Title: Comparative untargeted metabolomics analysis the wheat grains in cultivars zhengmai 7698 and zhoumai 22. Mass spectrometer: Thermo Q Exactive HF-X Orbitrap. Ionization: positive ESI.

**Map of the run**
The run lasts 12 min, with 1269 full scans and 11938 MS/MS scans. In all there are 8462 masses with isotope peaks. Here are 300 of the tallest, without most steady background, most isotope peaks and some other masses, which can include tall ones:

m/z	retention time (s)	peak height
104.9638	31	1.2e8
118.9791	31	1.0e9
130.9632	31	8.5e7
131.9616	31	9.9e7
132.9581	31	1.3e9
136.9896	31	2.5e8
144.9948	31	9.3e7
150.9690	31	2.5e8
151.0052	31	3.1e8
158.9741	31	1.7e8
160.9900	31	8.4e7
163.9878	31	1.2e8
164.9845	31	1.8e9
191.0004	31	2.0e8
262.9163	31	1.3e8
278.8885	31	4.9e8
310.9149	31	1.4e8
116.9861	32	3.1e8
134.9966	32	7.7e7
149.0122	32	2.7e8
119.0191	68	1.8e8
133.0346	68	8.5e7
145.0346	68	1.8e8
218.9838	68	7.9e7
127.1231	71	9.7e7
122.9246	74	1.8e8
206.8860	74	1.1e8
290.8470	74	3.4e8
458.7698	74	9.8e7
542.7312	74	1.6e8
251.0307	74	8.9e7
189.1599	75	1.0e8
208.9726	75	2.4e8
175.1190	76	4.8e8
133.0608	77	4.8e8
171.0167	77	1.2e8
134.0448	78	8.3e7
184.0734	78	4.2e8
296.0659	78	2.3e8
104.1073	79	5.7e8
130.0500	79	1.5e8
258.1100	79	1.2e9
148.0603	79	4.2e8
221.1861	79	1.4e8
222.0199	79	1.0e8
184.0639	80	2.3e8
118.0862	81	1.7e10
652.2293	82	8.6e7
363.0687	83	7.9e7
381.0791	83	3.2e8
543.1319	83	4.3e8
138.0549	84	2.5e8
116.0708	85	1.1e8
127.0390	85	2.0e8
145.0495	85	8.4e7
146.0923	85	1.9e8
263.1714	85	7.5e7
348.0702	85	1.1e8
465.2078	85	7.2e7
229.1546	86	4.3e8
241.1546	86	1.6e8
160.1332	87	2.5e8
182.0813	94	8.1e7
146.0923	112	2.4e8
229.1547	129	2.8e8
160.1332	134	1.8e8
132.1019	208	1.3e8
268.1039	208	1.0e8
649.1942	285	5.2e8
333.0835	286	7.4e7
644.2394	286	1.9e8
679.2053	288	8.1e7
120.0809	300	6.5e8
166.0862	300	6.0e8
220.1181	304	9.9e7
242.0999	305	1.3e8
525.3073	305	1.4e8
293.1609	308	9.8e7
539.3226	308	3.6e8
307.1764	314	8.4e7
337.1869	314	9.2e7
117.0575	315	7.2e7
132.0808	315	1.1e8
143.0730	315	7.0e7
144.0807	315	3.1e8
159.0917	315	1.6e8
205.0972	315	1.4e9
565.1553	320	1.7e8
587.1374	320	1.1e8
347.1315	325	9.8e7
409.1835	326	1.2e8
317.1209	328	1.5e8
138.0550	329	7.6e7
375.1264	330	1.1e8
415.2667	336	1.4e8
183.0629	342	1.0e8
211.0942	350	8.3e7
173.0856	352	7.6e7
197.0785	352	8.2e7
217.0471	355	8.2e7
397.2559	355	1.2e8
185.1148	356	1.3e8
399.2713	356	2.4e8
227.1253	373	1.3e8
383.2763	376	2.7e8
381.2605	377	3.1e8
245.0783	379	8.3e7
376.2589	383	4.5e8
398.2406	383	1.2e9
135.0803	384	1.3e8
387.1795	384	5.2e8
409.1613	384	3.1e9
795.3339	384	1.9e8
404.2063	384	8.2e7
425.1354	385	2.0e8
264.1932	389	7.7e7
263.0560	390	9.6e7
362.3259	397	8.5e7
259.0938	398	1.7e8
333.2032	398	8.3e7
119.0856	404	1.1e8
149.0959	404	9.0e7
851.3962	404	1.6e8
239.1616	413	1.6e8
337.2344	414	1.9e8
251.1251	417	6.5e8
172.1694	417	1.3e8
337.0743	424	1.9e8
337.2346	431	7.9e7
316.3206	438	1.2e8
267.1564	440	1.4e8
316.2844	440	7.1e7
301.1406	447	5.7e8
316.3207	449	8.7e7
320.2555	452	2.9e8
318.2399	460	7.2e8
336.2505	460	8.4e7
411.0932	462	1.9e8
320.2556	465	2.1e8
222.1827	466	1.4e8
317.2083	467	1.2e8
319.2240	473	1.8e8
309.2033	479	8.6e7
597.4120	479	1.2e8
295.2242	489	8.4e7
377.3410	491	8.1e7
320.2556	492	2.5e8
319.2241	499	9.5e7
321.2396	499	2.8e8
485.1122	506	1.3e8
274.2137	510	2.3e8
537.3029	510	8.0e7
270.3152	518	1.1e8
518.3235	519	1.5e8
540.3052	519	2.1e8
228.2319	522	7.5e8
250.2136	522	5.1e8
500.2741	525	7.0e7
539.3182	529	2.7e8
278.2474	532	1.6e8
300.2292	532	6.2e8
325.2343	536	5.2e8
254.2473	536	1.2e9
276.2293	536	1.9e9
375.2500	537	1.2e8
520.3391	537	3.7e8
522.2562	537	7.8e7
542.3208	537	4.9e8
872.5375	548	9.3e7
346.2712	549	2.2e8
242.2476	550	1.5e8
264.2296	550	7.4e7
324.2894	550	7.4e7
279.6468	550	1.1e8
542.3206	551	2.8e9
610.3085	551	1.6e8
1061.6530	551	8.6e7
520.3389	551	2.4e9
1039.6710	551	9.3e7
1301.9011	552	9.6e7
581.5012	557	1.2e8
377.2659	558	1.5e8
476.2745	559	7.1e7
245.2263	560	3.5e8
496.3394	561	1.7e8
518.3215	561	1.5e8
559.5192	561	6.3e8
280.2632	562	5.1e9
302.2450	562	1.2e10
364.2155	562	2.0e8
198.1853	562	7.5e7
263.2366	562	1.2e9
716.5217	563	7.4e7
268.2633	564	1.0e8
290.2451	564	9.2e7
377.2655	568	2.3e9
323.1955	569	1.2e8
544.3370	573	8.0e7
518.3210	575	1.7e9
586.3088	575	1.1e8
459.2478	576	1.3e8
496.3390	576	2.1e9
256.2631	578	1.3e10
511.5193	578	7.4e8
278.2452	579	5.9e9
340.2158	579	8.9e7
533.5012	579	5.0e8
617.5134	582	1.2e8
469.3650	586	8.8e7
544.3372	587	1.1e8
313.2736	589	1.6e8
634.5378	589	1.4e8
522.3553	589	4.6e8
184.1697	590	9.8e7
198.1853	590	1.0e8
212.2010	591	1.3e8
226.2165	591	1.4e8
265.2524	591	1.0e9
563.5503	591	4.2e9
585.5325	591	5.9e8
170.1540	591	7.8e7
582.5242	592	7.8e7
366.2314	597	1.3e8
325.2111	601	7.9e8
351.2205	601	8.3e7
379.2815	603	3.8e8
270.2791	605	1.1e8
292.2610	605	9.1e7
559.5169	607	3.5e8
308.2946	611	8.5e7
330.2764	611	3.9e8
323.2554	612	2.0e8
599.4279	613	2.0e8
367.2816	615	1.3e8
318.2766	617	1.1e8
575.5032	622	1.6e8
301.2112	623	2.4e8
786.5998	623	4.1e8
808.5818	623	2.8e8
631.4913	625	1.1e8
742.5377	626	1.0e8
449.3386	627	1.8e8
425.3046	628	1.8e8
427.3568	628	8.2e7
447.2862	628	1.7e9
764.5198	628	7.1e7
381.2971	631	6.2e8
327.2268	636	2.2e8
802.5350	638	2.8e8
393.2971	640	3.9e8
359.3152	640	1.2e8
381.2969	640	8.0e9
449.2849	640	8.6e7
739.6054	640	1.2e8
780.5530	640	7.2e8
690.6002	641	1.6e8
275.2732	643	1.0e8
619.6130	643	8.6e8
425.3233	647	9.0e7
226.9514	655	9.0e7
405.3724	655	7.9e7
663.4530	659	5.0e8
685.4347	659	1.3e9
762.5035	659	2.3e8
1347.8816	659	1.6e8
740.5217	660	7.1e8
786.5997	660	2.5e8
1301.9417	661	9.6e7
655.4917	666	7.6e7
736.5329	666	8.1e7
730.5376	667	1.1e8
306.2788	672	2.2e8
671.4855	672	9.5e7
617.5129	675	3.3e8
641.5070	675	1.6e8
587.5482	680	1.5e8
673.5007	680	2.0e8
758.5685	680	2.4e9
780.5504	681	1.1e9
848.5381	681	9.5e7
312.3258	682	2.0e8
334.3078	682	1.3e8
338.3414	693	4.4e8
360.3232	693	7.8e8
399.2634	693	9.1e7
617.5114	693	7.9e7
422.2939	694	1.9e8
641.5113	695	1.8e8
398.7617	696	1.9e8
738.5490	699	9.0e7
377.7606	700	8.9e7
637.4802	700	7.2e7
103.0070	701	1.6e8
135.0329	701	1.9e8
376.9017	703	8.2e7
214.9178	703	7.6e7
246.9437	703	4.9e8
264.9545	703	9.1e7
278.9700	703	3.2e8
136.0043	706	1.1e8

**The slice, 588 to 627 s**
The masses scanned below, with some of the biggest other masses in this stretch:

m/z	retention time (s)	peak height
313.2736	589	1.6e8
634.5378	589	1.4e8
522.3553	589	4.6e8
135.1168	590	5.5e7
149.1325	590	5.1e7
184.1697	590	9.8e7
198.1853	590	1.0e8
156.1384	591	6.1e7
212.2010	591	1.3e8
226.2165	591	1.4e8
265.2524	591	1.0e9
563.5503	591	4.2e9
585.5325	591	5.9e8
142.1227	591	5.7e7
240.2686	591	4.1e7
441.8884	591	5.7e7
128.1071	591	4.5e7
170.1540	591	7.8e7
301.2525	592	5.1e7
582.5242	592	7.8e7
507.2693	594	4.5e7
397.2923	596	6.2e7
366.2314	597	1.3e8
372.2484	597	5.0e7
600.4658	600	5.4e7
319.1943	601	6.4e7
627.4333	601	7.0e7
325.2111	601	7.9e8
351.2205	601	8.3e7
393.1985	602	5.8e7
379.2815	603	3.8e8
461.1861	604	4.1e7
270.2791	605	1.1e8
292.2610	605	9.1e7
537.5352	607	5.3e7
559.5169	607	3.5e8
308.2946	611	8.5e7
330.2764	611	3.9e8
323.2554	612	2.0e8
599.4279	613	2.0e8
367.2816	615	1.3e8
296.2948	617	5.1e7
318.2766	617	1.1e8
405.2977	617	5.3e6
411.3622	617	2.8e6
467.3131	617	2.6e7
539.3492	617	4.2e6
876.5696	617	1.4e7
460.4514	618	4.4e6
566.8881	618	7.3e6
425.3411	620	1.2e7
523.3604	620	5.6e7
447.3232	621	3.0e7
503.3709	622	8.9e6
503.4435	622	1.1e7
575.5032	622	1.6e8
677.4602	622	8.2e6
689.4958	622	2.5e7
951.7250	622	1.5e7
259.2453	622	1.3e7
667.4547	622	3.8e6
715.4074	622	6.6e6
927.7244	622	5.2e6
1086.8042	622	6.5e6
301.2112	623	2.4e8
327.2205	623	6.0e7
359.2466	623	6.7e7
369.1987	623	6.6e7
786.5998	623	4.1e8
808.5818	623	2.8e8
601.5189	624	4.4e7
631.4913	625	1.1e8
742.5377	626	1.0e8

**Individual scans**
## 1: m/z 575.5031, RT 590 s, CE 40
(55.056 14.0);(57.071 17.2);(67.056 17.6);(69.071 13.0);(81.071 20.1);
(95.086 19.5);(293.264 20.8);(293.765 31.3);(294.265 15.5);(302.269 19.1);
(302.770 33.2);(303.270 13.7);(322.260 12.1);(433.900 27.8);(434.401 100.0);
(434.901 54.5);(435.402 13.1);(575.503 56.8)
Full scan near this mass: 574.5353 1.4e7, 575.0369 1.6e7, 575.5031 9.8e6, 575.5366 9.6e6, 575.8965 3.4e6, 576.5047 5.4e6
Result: The ion is C37H67O4+. This scan alone may not settle the call. Much of the strong signal is not assigned to this ion. The spectrum may be mixed.

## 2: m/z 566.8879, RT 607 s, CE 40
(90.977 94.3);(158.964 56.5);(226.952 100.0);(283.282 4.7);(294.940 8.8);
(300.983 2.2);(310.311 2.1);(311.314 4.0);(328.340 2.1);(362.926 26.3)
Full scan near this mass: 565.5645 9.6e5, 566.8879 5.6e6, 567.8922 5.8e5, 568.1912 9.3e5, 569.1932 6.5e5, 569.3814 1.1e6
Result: Reads as salt cluster ion.

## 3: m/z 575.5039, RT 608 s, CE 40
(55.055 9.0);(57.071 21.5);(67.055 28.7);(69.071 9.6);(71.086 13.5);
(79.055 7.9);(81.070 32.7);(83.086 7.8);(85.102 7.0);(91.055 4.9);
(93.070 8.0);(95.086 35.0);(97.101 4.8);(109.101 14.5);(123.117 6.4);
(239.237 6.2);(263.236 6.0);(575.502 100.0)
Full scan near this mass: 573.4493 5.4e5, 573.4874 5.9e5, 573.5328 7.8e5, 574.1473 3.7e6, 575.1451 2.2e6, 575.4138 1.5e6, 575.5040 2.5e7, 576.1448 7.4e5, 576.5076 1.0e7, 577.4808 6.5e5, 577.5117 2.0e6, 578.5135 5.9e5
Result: The ion is C37H67O4+.
Peak assignments:
- 575.502: C37H67O4+ precursor
- 263.236: C18H31O+
- 239.237: C16H31O+
- 123.117: C9H15+
- 109.101: C8H13+
- 97.101: C7H13+
- 95.086: C7H11+
- 93.070: C7H9+
- 91.055: C7H7+
- 85.102: C6H13+
- 83.086: C6H11+
- 81.070: C6H9+
- 79.055: C6H7+
- 71.086: C5H11+
- 69.071: C5H9+
- 67.055: C5H7+
- 57.071: C4H9+
- 55.055: C4H7+

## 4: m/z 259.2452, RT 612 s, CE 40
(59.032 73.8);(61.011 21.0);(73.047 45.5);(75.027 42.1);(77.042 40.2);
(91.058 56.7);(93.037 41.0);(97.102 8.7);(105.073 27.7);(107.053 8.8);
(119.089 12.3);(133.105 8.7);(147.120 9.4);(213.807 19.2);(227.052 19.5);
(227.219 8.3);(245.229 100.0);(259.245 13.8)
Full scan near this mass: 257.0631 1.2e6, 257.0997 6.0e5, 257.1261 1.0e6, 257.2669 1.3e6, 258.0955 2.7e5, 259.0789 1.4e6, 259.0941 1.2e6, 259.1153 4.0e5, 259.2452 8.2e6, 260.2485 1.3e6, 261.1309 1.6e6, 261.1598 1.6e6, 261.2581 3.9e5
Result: No formula scored well. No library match.

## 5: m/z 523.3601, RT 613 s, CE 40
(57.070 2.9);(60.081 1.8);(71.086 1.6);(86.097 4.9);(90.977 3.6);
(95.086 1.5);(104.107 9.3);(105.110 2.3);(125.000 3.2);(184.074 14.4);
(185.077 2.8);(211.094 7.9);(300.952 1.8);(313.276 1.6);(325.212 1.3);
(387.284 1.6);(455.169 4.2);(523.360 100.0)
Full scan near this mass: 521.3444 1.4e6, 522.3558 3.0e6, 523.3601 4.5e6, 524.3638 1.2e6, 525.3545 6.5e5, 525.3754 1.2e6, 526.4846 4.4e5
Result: Fragments with one fitting formula: 104.107 C5H14NO+, 95.086 C7H11+, 86.097 C5H12N+, 71.086 C5H11+, 60.081 C3H10N+, 57.070 C4H9+. Commonly read as 104.107 (choline), though other structures fit. No formula scored well. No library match.

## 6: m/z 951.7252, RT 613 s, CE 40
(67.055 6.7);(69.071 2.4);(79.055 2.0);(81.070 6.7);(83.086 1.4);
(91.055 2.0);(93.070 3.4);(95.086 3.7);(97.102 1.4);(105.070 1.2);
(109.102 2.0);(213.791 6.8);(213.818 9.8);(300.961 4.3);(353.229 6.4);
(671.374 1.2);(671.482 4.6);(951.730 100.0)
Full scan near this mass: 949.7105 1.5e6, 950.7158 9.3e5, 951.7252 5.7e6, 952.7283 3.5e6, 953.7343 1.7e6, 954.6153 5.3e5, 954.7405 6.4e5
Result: Best ion formula, uncertain: C57H100NaO9+.
Peak assignments:
- 951.730: C57H100NaO9+ precursor
- 353.229: C18H34NaO5+
- 109.102: C8H13+
- 105.070: C8H9+
- 97.102: C7H13+
- 95.086: C7H11+
- 93.070: C7H9+
- 91.055: C7H7+
- 83.086: C6H11+
- 81.070: C6H9+
- 79.055: C6H7+
- 69.071: C5H9+
- 67.055: C5H7+

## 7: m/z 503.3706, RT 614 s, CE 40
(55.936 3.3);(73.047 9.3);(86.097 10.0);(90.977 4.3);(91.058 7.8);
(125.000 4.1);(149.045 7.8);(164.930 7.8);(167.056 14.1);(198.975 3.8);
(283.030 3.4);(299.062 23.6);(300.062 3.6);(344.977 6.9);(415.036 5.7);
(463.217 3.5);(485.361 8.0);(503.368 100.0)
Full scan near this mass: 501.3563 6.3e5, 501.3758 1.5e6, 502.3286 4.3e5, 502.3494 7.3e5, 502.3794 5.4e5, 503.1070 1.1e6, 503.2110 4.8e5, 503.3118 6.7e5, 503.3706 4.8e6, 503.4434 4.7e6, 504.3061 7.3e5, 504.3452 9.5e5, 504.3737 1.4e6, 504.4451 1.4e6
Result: Losses from the precursor: H2O to 485.361. Fragments with one fitting formula: 86.097 C5H12N+. No formula scored well. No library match. The spectrum may be mixed.

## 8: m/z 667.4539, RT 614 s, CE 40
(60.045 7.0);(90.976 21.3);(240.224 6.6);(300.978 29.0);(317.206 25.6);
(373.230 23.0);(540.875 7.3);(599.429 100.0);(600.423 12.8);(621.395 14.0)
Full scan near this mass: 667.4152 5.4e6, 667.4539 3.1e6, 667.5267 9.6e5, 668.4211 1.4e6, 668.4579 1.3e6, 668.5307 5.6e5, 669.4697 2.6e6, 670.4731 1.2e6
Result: Best ion formula, uncertain: C39H64NaO7+. Another ion of the same compound would help confirm this. The spectrum may be mixed.

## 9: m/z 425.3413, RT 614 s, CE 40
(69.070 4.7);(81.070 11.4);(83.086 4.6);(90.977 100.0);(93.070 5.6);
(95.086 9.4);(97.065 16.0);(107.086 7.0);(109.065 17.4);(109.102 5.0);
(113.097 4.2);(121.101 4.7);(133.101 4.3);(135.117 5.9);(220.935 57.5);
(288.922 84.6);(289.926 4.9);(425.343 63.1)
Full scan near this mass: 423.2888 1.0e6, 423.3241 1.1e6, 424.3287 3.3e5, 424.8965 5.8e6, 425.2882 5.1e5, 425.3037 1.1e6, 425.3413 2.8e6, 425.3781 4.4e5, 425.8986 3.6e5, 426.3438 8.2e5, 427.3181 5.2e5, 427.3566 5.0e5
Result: Best ion formula, uncertain: C29H45O2+. This scan alone may not settle the call. Much of the strong signal is not assigned to this ion. The spectrum may be mixed.

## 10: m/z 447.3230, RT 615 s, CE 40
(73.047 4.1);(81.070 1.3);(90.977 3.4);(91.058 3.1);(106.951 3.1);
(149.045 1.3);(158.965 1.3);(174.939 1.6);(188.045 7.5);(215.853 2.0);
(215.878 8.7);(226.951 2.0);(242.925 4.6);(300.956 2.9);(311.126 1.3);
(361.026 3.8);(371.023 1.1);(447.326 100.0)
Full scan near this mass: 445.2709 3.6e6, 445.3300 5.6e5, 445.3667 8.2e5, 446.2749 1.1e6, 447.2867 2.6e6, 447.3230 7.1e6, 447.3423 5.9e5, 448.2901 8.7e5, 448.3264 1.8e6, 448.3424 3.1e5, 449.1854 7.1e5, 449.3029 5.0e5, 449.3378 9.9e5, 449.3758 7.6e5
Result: Best ion formula, uncertain: C29H44NaO2+. Another ion of the same compound would help confirm this.

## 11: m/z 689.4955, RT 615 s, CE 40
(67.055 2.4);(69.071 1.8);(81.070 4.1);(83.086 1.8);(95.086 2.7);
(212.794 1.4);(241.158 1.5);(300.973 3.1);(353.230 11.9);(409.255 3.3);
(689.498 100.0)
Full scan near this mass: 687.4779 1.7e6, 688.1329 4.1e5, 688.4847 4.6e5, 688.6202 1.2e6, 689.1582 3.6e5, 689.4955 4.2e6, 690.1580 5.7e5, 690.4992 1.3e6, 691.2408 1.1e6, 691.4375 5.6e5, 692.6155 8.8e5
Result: Likely formula C39H70O8 ([M+Na]+, ion C39H70NaO8+).
Peak assignments:
- 689.498: C39H70NaO8+ precursor
- 409.255: C21H38NaO6+
- 353.230: C18H34NaO5+
- 241.158: C17H21O+
- 95.086: C7H11+
- 83.086: C6H11+
- 81.070: C6H9+
- 69.071: C5H9+
- 67.055: C5H7+

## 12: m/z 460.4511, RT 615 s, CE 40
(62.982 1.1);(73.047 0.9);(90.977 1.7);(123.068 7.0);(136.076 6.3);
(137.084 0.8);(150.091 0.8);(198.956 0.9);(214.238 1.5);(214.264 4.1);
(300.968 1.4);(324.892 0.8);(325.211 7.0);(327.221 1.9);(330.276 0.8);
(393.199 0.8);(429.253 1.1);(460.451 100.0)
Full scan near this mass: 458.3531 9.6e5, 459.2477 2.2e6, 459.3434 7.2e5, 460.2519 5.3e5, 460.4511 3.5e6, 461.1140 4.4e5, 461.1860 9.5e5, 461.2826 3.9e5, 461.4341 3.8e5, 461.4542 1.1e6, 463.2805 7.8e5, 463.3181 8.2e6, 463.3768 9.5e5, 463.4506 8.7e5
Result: Best ion formula, uncertain: C31H58NO+.

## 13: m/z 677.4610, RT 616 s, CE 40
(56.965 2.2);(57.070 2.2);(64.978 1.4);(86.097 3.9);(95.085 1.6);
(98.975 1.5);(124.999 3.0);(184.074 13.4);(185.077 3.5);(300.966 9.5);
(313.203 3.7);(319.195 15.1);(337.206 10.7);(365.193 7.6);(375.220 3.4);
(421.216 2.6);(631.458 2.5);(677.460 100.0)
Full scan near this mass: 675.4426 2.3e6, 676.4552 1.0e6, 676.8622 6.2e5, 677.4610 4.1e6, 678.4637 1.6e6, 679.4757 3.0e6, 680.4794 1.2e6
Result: Losses from the precursor: CH2O2 to 631.458. Fragments with one fitting formula: 95.085 C7H11+, 86.097 C5H12N+, 57.070 C4H9+. Ranked ion formulas (unconfirmed): C33H66N4O8P+, score 0.34. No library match.

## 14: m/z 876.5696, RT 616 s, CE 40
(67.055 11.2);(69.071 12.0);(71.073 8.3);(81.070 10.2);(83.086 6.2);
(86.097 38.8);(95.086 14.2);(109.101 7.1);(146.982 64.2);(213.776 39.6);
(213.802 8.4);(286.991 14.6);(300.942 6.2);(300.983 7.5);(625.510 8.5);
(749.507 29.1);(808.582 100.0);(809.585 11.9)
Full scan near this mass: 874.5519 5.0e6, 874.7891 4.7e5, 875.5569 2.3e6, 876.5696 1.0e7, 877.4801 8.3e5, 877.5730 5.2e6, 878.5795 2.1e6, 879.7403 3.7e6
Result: Fragments with one fitting formula: 109.101 C8H13+, 95.086 C7H11+, 86.097 C5H12N+, 83.086 C6H11+, 81.070 C6H9+, 69.071 C5H9+, 67.055 C5H7+. Commonly read as 86.097 (leucine or isoleucine immonium), though other structures fit. No formula scored well. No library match.

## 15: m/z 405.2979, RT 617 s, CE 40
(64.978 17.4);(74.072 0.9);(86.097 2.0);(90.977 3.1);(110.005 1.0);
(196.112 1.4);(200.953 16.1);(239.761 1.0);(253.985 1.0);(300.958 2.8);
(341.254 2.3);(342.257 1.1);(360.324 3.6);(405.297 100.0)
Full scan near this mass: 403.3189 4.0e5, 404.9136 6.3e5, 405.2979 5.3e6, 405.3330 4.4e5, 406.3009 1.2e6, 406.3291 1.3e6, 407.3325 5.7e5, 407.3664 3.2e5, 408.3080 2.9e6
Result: Fragments with one fitting formula: 86.097 C5H12N+, 74.072 C2H8N3+. No formula scored well. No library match.

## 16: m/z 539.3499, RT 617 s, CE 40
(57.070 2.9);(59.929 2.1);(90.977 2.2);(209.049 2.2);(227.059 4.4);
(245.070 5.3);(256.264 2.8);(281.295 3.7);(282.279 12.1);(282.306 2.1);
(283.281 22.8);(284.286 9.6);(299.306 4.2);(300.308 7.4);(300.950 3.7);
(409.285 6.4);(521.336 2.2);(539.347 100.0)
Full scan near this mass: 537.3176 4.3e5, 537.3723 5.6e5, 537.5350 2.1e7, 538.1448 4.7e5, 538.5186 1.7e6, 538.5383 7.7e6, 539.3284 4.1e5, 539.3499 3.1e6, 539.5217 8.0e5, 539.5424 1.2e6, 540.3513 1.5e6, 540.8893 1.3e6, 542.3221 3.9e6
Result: Fragments with one fitting formula: 57.070 C4H9+. No formula scored well. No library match.

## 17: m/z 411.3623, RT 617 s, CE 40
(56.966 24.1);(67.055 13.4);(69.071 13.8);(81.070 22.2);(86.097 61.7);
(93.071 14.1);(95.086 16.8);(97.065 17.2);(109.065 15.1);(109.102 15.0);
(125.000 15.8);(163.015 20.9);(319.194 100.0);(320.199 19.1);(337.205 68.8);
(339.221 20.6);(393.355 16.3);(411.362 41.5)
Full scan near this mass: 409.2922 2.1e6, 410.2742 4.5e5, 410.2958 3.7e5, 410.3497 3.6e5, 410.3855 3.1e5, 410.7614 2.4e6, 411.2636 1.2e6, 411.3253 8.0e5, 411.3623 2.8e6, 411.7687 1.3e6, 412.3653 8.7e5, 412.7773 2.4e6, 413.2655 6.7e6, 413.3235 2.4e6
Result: Fragments with one fitting formula: 109.102 C8H13+, 97.065 C6H9O+, 95.086 C7H11+, 93.071 C7H9+, 86.097 C5H12N+, 81.070 C6H9+, 69.071 C5H9+, 67.055 C5H7+. No formula scored well. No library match. The spectrum may be mixed.

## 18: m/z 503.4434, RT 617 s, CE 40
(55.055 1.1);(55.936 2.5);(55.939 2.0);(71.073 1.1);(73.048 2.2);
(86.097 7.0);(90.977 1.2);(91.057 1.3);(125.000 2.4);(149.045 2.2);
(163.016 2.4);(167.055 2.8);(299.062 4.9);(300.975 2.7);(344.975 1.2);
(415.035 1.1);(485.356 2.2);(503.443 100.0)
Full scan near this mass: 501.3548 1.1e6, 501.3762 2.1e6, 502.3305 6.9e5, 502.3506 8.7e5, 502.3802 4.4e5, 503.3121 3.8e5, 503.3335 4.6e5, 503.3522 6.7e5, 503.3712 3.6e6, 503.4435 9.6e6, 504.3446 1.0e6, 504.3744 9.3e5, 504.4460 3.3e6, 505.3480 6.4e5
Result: Fragments with one fitting formula: 86.097 C5H12N+, 55.055 C4H7+. No formula scored well. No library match.

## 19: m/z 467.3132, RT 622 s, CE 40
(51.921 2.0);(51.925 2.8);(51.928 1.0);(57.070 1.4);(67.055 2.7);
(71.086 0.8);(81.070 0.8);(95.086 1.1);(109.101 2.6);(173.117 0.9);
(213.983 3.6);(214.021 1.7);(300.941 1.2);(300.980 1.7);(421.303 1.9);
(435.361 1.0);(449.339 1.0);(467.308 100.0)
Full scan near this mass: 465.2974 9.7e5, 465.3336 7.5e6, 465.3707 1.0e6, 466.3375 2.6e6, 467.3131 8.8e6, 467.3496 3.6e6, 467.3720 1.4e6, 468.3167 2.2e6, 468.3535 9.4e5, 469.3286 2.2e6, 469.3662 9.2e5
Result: Fragments with one fitting formula: 109.101 C8H13+, 95.086 C7H11+, 81.070 C6H9+, 71.086 C5H11+, 67.055 C5H7+, 57.070 C4H9+. No formula scored well. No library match.

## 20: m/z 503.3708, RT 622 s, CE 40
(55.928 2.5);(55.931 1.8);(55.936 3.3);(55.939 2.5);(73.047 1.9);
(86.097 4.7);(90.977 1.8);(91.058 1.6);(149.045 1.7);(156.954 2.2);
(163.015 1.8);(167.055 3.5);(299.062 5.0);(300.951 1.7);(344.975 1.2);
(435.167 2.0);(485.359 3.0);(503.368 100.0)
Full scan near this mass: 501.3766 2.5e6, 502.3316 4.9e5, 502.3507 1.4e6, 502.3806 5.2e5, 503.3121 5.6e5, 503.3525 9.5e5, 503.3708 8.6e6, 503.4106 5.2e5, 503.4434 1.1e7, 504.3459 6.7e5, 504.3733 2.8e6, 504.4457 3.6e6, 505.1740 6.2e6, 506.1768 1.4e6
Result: Fragments with one fitting formula: 86.097 C5H12N+. No formula scored well. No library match. The spectrum may be mixed.

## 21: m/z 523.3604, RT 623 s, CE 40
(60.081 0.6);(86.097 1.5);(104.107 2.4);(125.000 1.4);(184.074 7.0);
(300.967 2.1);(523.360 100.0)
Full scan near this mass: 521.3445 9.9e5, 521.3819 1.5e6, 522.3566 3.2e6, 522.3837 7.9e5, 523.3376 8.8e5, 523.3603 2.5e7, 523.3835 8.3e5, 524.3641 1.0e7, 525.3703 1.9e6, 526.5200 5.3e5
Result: Fragments with one fitting formula: 104.107 C5H14NO+, 86.097 C5H12N+, 60.081 C3H10N+. Commonly read as 104.107 (choline), though other structures fit. No formula scored well. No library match.

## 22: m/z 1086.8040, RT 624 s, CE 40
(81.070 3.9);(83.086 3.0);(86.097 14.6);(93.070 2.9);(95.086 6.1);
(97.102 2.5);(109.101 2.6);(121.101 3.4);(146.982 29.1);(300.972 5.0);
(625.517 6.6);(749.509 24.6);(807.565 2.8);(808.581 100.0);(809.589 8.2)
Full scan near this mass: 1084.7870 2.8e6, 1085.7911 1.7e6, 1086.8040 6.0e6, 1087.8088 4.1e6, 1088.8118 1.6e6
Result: Fragments with one fitting formula: 95.086 C7H11+, 86.097 C5H12N+. No formula scored well. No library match.

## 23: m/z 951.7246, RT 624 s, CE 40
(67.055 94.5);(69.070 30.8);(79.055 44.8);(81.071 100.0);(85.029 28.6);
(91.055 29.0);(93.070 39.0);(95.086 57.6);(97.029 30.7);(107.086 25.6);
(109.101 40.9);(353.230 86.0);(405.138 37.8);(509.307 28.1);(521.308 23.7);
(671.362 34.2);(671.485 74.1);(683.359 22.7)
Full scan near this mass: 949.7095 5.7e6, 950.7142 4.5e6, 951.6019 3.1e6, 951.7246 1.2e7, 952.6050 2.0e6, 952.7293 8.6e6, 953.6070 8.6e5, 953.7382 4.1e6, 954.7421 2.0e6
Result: Best ion formula, uncertain: C57H100NaO9+.
Peak assignments:
- 671.485: C39H68NaO7+
- 353.230: C18H34NaO5+
- 109.101: C8H13+
- 107.086: C8H11+
- 97.029: C5H5O2+
- 95.086: C7H11+
- 93.070: C7H9+
- 91.055: C7H7+
- 85.029: C4H5O2+
- 81.071: C6H9+
- 79.055: C6H7+
- 69.070: C5H9+
- 67.055: C5H7+

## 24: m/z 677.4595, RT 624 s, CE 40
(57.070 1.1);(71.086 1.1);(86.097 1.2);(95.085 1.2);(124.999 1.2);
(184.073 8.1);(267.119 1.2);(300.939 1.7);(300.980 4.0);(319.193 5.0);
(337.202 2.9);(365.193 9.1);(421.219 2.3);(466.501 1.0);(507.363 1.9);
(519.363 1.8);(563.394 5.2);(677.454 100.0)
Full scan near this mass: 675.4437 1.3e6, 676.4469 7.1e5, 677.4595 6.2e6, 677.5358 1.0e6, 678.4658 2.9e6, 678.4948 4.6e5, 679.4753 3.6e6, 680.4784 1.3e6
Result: Fragments with one fitting formula: 95.085 C7H11+, 86.097 C5H12N+, 71.086 C5H11+, 57.070 C4H9+. No formula scored well. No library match.

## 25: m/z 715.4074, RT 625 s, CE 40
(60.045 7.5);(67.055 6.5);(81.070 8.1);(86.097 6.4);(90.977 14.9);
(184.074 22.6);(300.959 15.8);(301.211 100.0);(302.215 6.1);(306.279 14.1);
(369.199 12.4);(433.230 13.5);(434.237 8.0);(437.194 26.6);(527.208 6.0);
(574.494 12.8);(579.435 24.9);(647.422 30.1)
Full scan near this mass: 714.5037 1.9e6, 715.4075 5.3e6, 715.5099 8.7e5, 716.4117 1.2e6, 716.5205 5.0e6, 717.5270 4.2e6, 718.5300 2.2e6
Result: Fragments with one fitting formula: 86.097 C5H12N+, 81.070 C6H9+, 67.055 C5H7+, 60.045 C2H6NO+. No formula scored well. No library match.

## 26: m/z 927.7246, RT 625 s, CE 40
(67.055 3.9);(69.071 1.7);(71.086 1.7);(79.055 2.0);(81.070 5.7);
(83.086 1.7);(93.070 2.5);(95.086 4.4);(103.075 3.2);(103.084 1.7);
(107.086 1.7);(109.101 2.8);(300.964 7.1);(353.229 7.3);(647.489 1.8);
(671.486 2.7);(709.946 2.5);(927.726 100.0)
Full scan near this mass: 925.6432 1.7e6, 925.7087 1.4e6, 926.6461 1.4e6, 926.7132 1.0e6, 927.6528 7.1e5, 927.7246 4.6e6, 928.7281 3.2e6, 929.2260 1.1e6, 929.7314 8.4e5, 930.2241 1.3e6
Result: Likely formula C55H100O9 ([M+Na]+, ion C55H100NaO9+).
Peak assignments:
- 927.726: C55H100NaO9+ precursor
- 671.486: C39H68NaO7+
- 109.101: C8H13+
- 107.086: C8H11+
- 103.075: C5H11O2+
- 95.086: C7H11+
- 93.070: C7H9+
- 83.086: C6H11+
- 81.070: C6H9+
- 79.055: C6H7+
- 71.086: C5H11+
- 69.071: C5H9+
- 67.055: C5H7+

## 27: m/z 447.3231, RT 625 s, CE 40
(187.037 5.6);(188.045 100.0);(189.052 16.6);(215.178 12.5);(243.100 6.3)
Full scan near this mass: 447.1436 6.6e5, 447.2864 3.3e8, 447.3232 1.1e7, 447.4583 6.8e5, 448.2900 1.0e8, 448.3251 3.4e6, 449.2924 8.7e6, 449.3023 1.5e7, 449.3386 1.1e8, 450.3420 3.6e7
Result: Best ion formula, uncertain: C29H44NaO2+. Another ion of the same compound would help confirm this. The spectrum may be mixed.

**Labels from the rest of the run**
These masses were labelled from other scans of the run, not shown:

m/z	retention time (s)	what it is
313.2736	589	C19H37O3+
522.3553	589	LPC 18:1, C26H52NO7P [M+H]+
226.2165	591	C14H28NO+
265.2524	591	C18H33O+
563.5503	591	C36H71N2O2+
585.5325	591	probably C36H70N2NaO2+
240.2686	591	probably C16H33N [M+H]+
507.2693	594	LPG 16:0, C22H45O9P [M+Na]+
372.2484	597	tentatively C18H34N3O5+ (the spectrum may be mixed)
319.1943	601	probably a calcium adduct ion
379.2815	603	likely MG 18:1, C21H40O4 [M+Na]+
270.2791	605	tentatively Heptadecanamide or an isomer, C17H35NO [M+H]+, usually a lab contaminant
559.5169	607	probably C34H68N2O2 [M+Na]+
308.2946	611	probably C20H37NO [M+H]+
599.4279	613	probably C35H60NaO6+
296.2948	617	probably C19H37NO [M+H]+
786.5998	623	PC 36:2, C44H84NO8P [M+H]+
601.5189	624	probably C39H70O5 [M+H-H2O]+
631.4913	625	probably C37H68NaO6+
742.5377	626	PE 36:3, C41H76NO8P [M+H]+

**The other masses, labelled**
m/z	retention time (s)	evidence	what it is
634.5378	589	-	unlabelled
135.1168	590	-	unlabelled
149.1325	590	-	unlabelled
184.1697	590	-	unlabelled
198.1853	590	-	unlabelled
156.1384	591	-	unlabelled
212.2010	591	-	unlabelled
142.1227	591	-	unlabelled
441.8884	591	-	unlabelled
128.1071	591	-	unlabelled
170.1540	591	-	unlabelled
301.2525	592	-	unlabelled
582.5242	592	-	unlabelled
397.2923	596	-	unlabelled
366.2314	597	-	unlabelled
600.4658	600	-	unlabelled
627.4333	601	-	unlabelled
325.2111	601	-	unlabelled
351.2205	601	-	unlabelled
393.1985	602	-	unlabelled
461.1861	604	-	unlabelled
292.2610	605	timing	probably [M+Na]+ of the molecule that gives 270.2791 (tentatively Heptadecanamide or an isomer), usually a lab contaminant
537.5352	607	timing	probably [M+H]+ of the molecule that gives 559.5169 (C34H68N2O2)
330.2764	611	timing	probably [M+Na]+ of the molecule that gives 308.2946 (C20H37NO)
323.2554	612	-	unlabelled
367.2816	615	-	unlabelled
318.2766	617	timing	probably [M+Na]+ of the molecule that gives 296.2948 (C19H37NO)
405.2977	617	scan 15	unlabelled
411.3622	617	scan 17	unlabelled
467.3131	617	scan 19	unlabelled
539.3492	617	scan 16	unlabelled
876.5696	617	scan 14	unlabelled
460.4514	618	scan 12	tentatively C31H58NO+
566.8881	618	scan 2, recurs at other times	probably a salt cluster ion (perhaps background, or a peak's tail)
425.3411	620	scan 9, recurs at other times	tentatively C29H45O2+ (the spectrum may be mixed) (perhaps background, or a peak's tail)
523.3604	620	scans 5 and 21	unlabelled
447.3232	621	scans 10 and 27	tentatively C29H44NaO2+
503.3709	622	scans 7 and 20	unlabelled
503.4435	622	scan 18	unlabelled
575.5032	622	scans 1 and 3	probably C37H67O4+ (the spectrum may be mixed)
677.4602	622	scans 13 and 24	unlabelled
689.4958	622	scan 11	probably C39H70O8 [M+Na]+
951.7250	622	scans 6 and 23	tentatively C57H100NaO9+
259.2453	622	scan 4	unlabelled
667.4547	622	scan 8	tentatively C39H64NaO7+ (the spectrum may be mixed)
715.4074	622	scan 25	unlabelled
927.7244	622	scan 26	probably C55H100O9 [M+Na]+
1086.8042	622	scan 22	unlabelled
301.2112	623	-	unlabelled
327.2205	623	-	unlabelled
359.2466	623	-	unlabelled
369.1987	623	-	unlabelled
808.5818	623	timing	probably [M+Na]+ of the molecule that gives 786.5998 (PC 36:2)

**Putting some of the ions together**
- At 605 s, 2 masses probably come from one molecule, tentatively Heptadecanamide or an isomer (C17H35NO), usually a lab contaminant: 270.2791 [M+H]+ and 292.2610 [M+Na]+.
- At 607 s, 2 masses probably come from one molecule, C34H68N2O2: 559.5169 [M+Na]+ and 537.5352 [M+H]+.
- At 611 s, 2 masses probably come from one molecule, C20H37NO: 308.2946 [M+H]+ and 330.2764 [M+Na]+.
- At 617 s, 2 masses probably come from one molecule, C19H37NO: 296.2948 [M+H]+ and 318.2766 [M+Na]+.
- At 623 s, 2 masses probably come from one molecule, PC 36:2 (C44H84NO8P): 786.5998 [M+H]+ and 808.5818 [M+Na]+.